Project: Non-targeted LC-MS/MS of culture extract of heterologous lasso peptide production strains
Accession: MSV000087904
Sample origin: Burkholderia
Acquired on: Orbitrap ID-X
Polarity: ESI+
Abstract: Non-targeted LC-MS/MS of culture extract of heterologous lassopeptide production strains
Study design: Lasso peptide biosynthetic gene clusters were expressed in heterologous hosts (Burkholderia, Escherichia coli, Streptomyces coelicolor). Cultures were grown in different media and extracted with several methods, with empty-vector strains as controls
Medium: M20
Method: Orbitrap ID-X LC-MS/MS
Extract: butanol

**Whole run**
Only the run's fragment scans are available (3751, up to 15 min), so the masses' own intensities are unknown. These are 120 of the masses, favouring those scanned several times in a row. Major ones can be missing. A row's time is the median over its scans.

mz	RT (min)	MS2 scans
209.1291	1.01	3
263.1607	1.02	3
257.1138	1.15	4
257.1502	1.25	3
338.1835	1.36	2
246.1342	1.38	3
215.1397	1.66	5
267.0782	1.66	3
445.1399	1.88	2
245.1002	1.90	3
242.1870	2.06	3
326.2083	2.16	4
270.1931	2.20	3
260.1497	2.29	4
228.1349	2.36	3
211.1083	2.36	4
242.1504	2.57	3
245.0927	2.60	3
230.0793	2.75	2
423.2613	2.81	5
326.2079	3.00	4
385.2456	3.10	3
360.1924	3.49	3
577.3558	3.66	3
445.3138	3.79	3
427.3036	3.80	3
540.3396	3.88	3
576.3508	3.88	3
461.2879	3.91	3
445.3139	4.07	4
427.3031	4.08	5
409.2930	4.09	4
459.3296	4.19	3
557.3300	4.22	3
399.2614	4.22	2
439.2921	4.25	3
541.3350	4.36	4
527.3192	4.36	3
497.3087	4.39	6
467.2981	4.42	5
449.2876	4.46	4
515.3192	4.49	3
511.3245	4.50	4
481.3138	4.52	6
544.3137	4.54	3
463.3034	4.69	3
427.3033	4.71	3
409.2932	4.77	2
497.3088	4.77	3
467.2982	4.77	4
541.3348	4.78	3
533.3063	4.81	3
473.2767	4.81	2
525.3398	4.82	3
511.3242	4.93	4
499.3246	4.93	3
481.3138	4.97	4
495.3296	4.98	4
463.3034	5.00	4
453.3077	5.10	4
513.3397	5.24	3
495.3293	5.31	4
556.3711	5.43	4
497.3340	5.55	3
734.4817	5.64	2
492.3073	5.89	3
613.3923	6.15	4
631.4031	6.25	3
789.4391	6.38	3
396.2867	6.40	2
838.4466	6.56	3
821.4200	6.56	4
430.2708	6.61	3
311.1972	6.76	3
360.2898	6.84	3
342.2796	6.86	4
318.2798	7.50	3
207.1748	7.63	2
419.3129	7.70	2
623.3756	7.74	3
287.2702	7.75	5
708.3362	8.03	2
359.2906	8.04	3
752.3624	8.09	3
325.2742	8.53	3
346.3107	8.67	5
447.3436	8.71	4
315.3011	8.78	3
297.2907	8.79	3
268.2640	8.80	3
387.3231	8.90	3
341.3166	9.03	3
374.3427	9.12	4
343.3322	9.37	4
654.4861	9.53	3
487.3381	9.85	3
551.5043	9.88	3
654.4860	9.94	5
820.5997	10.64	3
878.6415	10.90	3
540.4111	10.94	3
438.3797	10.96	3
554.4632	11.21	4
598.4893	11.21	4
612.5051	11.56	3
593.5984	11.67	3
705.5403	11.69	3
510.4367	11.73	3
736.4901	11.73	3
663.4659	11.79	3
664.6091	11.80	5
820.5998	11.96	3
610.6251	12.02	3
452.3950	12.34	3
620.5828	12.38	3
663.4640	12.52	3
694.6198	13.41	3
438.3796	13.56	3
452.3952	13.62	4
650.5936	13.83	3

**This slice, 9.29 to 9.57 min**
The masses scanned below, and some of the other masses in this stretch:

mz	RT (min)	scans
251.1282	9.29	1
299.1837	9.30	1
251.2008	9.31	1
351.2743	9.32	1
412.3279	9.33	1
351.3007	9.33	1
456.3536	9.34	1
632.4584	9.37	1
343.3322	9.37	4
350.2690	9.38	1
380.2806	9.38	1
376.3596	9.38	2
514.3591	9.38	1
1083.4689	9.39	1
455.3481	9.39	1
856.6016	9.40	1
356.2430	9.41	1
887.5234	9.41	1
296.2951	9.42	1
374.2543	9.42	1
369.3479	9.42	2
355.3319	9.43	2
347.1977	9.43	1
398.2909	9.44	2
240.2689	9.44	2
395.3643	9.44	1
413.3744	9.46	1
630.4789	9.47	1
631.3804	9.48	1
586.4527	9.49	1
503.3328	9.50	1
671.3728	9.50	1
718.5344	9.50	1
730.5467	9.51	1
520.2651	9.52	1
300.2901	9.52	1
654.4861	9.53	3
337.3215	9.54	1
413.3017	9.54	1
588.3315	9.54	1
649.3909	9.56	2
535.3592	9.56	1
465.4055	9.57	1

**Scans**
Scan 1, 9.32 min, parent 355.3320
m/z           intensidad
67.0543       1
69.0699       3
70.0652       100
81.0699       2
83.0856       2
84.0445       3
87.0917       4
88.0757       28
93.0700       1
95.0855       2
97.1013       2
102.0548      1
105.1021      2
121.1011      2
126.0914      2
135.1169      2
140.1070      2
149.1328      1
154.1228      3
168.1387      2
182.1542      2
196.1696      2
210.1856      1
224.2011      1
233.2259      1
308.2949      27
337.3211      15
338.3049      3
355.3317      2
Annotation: Ion C21H43N2O2+, likely [M+H]+ of C21H42N2O2; structure open. Estimated probability 0.86.
Assigned peaks:
- 355.3317 = precursor
- 337.3211 = C21H41N2O+ (H2O lost)
- 308.2949 = C20H38NO+ (CH5NO lost)
- 88.0757 = C4H10NO+
- 70.0652 = C4H8N+

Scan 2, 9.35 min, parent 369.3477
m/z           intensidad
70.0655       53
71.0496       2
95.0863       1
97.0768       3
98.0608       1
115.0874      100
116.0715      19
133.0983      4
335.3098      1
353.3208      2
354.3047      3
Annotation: Ion C22H45N2O2+, likely [M+H]+ of C22H44N2O2; structure open. A better scan would help confirm this. Estimated probability 0.73.
Assigned peaks:
- 116.0715 = C5H10NO2+
- 115.0874 = C5H11N2O+
- 70.0655 = C4H8N+

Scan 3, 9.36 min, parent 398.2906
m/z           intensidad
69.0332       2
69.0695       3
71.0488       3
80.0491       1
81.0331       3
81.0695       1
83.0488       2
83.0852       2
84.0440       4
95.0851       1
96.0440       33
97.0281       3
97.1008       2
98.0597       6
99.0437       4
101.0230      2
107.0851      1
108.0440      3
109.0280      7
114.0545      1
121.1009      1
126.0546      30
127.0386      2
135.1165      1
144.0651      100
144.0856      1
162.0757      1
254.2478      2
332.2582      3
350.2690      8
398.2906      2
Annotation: The ion is C22H40NO5+. Estimated probability 0.99.
Assigned peaks:
- 398.2906 = precursor
- 350.2690 = C21H36NO3+ (CH4O2 lost)
- 144.0651 = C6H10NO3+
- 126.0546 = C6H8NO2+
- 109.0280 = C6H5O2+
- 99.0437 = C5H7O2+
- 98.0597 = C5H8NO+
- 96.0440 = C5H6NO+
- 84.0440 = C4H6NO+

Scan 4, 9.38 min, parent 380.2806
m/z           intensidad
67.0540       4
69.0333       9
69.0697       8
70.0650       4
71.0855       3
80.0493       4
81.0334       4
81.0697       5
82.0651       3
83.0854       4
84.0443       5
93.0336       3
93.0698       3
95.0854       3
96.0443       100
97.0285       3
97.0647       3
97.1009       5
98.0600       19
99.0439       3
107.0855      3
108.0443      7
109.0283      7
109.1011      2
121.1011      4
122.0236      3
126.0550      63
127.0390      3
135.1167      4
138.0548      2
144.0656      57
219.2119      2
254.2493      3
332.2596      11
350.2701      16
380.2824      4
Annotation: The ion is C22H38NO4+. Estimated probability 0.99.
Assigned peaks:
- 380.2824 = precursor
- 350.2701 = C21H36NO3+ (CH2O lost)
- 332.2596 = C21H34NO2+ (CH4O2 lost)
- 144.0656 = C6H10NO3+
- 135.1167 = C10H15+
- 126.0550 = C6H8NO2+
- 109.0283 = C6H5O2+
- 108.0443 = C6H6NO+
- 98.0600 = C5H8NO+
- 97.1009 = C7H13+
- 96.0443 = C5H6NO+
- 84.0443 = C4H6NO+
- 83.0854 = C6H11+
- 81.0697 = C6H9+
- 81.0334 = C5H5O+
- 80.0493 = C5H6N+
- 69.0697 = C5H9+
- 69.0333 = C4H5O+
- 67.0540 = C5H7+

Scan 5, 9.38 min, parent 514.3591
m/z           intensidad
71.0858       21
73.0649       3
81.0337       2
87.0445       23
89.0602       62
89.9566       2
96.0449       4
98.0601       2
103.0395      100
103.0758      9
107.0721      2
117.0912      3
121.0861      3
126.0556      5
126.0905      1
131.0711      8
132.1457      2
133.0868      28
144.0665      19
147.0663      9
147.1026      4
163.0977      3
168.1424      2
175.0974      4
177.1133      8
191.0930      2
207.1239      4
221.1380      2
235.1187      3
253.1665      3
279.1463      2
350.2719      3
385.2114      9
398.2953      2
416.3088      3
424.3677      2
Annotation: [M+NH4]+ of C24H48O10; best candidate, uncertain: CCCCCCCCOCCOCCOCCOCCOCCOCCOCCOCC(=O)O. Estimated probability 0.51.
Candidates for C24H48O10 [M+NH4]+, with the chance of each:
- CCCCCCCCOCCOCCOCCOCCOCCOCCOCCOCC(=O)O 0.51
- something else 0.49
Assigned peaks:
- 133.0868 = C6H13O3+
- 131.0711 = C6H11O3+
- 103.0758 = C5H11O2+
- 103.0395 = C4H7O3+
- 89.0602 = C4H9O2+
- 87.0445 = C4H7O2+
- 71.0858 = C5H11+

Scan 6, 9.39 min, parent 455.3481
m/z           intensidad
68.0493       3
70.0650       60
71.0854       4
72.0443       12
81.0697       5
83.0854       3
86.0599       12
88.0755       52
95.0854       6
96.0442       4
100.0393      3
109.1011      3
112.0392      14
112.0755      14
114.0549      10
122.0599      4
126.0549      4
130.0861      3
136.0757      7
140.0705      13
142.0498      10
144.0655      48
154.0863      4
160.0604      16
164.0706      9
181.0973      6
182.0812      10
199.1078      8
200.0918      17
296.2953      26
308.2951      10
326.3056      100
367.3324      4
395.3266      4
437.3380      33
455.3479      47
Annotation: Tentative composition C25H47N2O5+. Estimated probability 0.77.
Assigned peaks:
- 455.3479 = precursor
- 437.3380 = C25H45N2O4+ (H2O lost)
- 395.3266 = C23H43N2O3+ (C2H4O2 lost)
- 326.3056 = C20H40NO2+
- 308.2951 = C20H38NO+
- 296.2953 = C19H38NO+
- 200.0918 = C9H14NO4+
- 199.1078 = C9H15N2O3+
- 182.0812 = C9H12NO3+
- 181.0973 = C9H13N2O2+
- 164.0706 = C9H10NO2+
- 160.0604 = C6H10NO4+
- 154.0863 = C8H12NO2+
- 144.0655 = C6H10NO3+
- 142.0498 = C6H8NO3+
- 140.0705 = C7H10NO2+
- 136.0757 = C8H10NO+
- 126.0549 = C6H8NO2+
- 114.0549 = C5H8NO2+
- 112.0755 = C6H10NO+
- 112.0392 = C5H6NO2+
- 96.0442 = C5H6NO+
- 95.0854 = C7H11+
- 88.0755 = C4H10NO+
- 86.0599 = C4H8NO+
- 81.0697 = C6H9+
- 72.0443 = C3H6NO+
- 70.0650 = C4H8N+

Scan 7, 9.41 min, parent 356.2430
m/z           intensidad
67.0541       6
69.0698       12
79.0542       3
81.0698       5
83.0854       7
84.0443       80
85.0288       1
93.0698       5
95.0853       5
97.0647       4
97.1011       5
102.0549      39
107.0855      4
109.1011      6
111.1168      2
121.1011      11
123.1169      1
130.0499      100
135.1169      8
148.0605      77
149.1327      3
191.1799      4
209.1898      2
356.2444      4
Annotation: Tentatively the lipid FA 14:1 amide of glutamic acid (C19H33NO5, [M+H]+). Estimated probability 0.68.
Assigned peaks:
- 356.2444 = precursor
- 148.0605 = C5H10NO4+
- 135.1169 = C10H15+
- 130.0499 = C5H8NO3+
- 121.1011 = C9H13+
- 109.1011 = C8H13+
- 102.0549 = C4H8NO2+
- 97.1011 = C7H13+
- 95.0853 = C7H11+
- 93.0698 = C7H9+
- 84.0443 = C4H6NO+
- 83.0854 = C6H11+
- 81.0698 = C6H9+
- 69.0698 = C5H9+
- 67.0541 = C5H7+

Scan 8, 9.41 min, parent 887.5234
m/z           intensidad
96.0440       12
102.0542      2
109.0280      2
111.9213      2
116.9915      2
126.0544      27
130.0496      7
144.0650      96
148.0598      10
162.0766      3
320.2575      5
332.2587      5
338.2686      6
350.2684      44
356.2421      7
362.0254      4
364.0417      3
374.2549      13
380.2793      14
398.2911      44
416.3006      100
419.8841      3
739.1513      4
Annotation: Low-mass fragments fit 144.0650 C6H10NO3+, 130.0496 C5H8NO3+. No formula scored well. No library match.

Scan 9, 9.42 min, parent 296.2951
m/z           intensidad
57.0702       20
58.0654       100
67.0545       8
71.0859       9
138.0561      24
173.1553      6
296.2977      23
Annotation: The ion is C19H38NO+. Estimated probability 1.00.
Assigned peaks:
- 296.2977 = precursor
- 71.0859 = C5H11+
- 67.0545 = C5H7+
- 58.0654 = C3H8N+
- 57.0702 = C4H9+

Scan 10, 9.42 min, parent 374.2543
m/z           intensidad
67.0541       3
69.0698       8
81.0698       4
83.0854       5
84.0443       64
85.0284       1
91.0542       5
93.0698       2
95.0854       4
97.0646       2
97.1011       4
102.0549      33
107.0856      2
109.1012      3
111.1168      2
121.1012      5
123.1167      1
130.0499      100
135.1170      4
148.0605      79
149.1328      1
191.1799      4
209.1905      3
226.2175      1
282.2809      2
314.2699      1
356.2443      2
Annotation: Ion C19H36NO6+, likely [M+H]+ of C19H35NO6; structure open. Estimated probability 1.00.
Candidates for C19H35NO6 [M+H]+, with the chance of each:
- 3-hydroxytetradecanoyl glutamic acid, CCCCCCCCCCCC(O)CC(=O)NC(CCC(=O)O)C(=O)O (in silico) 0.12
- something else 0.88
Assigned peaks:
- 148.0605 = C5H10NO4+
- 130.0499 = C5H8NO3+
- 121.1012 = C9H13+
- 102.0549 = C4H8NO2+
- 97.1011 = C7H13+
- 91.0542 = C7H7+
- 84.0443 = C4H6NO+
- 83.0854 = C6H11+
- 69.0698 = C5H9+

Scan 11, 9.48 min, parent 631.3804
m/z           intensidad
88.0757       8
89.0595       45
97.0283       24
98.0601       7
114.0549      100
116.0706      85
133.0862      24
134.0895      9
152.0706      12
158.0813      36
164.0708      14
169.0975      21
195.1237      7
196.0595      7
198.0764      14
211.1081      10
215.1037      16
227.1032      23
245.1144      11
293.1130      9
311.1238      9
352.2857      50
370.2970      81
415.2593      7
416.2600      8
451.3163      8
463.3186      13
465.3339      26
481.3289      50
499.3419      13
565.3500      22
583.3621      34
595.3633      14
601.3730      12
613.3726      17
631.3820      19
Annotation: Candidate ion formulas, none certain: C31H55N2O11+ 0.78. If right, neutral C31H54N2O11, [M+H]+. If C31H55N2O11+: peaks explained: 613.3726 C31H53N2O10+, 565.3500 C30H49N2O8+, 481.3289 C26H45N2O6+, 465.3339 C26H45N2O5+, 463.3186 C26H43N2O5+, 451.3163 C25H43N2O5+, 370.2970 C21H40NO4+, 352.2857 C21H38NO3+, 311.1238 C14H19N2O6+, 293.1130 C14H17N2O5+, 245.1144 C10H17N2O5+, 227.1032 C10H15N2O4+, 215.1037 C9H15N2O4+, 211.1081 C10H15N2O3+, 198.0764 C9H12NO4+, 196.0595 C9H10NO4+, 195.1237 C8H19O5+, 169.0975 C8H13N2O2+, 164.0708 C9H10NO2+, 158.0813 C7H12NO3+, 152.0706 C8H10NO2+, 133.0862 C6H13O3+, 116.0706 C5H10NO2+, 114.0549 C5H8NO2+, 98.0601 C5H8NO+, 97.0283 C5H5O2+, 89.0595 C4H9O2+, 88.0757 C4H10NO+. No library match.

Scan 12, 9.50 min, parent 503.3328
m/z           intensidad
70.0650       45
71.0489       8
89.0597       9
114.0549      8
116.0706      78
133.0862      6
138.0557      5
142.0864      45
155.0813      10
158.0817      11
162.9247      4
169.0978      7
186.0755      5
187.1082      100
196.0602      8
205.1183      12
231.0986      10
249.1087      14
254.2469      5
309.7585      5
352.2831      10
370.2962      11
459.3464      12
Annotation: Low-mass fragments fit 158.0817 C7H12NO3+, 142.0864 C7H12NO2+, 138.0557 C7H8NO2+, 133.0862 C6H13O3+, 116.0706 C5H10NO2+, 114.0549 C5H8NO2+, 89.0597 C4H9O2+, 70.0650 C4H8N+. Often a marker: 70.0650 (proline immonium); isomers are possible. Candidate ion formulas, none certain: C25H47N2O8+ 0.50. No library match.

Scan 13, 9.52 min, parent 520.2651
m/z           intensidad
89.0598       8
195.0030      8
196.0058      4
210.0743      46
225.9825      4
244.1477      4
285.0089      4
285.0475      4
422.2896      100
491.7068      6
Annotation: Tentatively the lipid LPS 16:0 (C22H44NO9P, [M+Na]+). Estimated probability 0.63.
Assigned peaks:
- 422.2896 = C22H41NNaO5+ (H3PO4 lost)
- 210.0743 = C8H13NNaO4+
- 195.0030 = C3H9NaO6P+
- 89.0598 = C4H9O2+

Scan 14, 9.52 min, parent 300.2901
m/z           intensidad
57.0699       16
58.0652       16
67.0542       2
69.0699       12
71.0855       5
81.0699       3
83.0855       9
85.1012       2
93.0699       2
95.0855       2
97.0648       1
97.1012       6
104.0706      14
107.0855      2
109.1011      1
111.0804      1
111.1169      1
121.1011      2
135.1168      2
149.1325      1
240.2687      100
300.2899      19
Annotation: Ion C18H38NO2+, likely [M+H]+ of C18H37NO2; structure open. Estimated probability 0.97.
Assigned peaks:
- 300.2899 = precursor
- 240.2687 = C16H34N+ (C2H4O2 lost)
- 104.0706 = C4H10NO2+
- 97.1012 = C7H13+
- 83.0855 = C6H11+
- 71.0855 = C5H11+
- 69.0699 = C5H9+
- 58.0652 = C3H8N+
- 57.0699 = C4H9+

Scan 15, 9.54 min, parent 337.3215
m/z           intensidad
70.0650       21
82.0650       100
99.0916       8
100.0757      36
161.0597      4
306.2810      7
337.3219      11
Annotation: The ion is C21H41N2O+. Estimated probability 0.94.
Assigned peaks:
- 337.3219 = precursor
- 100.0757 = C5H10NO+
- 99.0916 = C5H11N2+
- 82.0650 = C5H8N+
- 70.0650 = C4H8N+

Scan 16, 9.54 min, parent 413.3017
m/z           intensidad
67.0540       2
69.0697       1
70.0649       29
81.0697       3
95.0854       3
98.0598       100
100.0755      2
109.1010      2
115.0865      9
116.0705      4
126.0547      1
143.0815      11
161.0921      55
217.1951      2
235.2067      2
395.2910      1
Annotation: Ion C22H41N2O5+, likely [M+H]+ of C22H40N2O5; structure open. Estimated probability 0.75. Class: Carboxylic acids and derivatives.
Assigned peaks:
- 161.0921 = C6H13N2O3+
- 143.0815 = C6H11N2O2+
- 115.0865 = C5H11N2O+
- 98.0598 = C5H8NO+
- 70.0649 = C4H8N+

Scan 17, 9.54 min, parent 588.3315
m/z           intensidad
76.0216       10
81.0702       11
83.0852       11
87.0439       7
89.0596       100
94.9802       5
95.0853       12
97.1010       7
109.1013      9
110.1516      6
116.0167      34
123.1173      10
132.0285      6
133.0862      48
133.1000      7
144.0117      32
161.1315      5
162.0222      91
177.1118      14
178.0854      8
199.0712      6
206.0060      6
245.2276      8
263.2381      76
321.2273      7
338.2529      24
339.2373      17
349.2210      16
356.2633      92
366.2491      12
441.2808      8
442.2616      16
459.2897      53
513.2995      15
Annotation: Neutral losses: C2H5NO2 to 513.2995, C5H7NO3 to 459.2897. Low-mass fragments fit 133.0862 C6H13O3+, 123.1173 C9H15+, 109.1013 C8H13+, 97.1010 C7H13+, 95.0853 C7H11+, 89.0596 C4H9O2+, 87.0439 C4H7O2+, 83.0852 C6H11+, 81.0702 C6H9+. Often a marker: 133.0862 (polyethylene glycol unit), 89.0596 (polyethylene glycol unit); isomers are possible. No formula scored well. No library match.

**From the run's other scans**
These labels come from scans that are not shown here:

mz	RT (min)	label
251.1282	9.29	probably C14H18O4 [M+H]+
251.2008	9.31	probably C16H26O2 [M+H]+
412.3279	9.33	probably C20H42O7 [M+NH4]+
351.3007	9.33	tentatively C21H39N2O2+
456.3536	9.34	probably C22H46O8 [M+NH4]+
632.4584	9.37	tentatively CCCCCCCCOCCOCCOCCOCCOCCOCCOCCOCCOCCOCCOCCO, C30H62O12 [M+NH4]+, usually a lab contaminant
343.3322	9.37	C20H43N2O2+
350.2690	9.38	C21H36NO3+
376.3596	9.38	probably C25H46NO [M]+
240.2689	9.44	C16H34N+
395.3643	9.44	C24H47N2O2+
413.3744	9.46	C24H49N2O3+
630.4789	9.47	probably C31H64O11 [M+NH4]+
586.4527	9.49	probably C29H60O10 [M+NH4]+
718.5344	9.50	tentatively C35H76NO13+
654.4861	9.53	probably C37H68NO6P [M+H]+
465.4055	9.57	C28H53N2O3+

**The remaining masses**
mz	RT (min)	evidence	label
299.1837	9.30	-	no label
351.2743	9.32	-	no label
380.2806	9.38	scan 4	C22H38NO4+
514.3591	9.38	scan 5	tentatively CCCCCCCCOCCOCCOCCOCCOCCOCCOCCOCC(=O)O, C24H48O10 [M+NH4]+, usually a lab contaminant
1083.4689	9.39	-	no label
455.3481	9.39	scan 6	tentatively C25H47N2O5+
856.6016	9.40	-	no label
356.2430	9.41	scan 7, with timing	tentatively FA 14:1 amide of glutamic acid, C19H33NO5 [M+H]+, though it may just be [M+H-H2O]+ of the molecule that gives 374.2543 (C19H35NO6)
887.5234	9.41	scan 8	no label
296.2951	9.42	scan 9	C19H38NO+
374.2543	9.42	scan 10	probably C19H35NO6 [M+H]+
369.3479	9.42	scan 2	probably C22H44N2O2 [M+H]+
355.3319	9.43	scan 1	probably C21H42N2O2 [M+H]+
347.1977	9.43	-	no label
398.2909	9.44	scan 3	C22H40NO5+
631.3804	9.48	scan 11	no label
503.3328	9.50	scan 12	no label
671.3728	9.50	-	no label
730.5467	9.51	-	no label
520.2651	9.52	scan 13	tentatively LPS 16:0, C22H44NO9P [M+Na]+
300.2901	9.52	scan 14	probably C18H37NO2 [M+H]+
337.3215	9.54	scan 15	C21H41N2O+
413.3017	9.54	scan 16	probably C22H40N2O5 [M+H]+
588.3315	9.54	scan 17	no label
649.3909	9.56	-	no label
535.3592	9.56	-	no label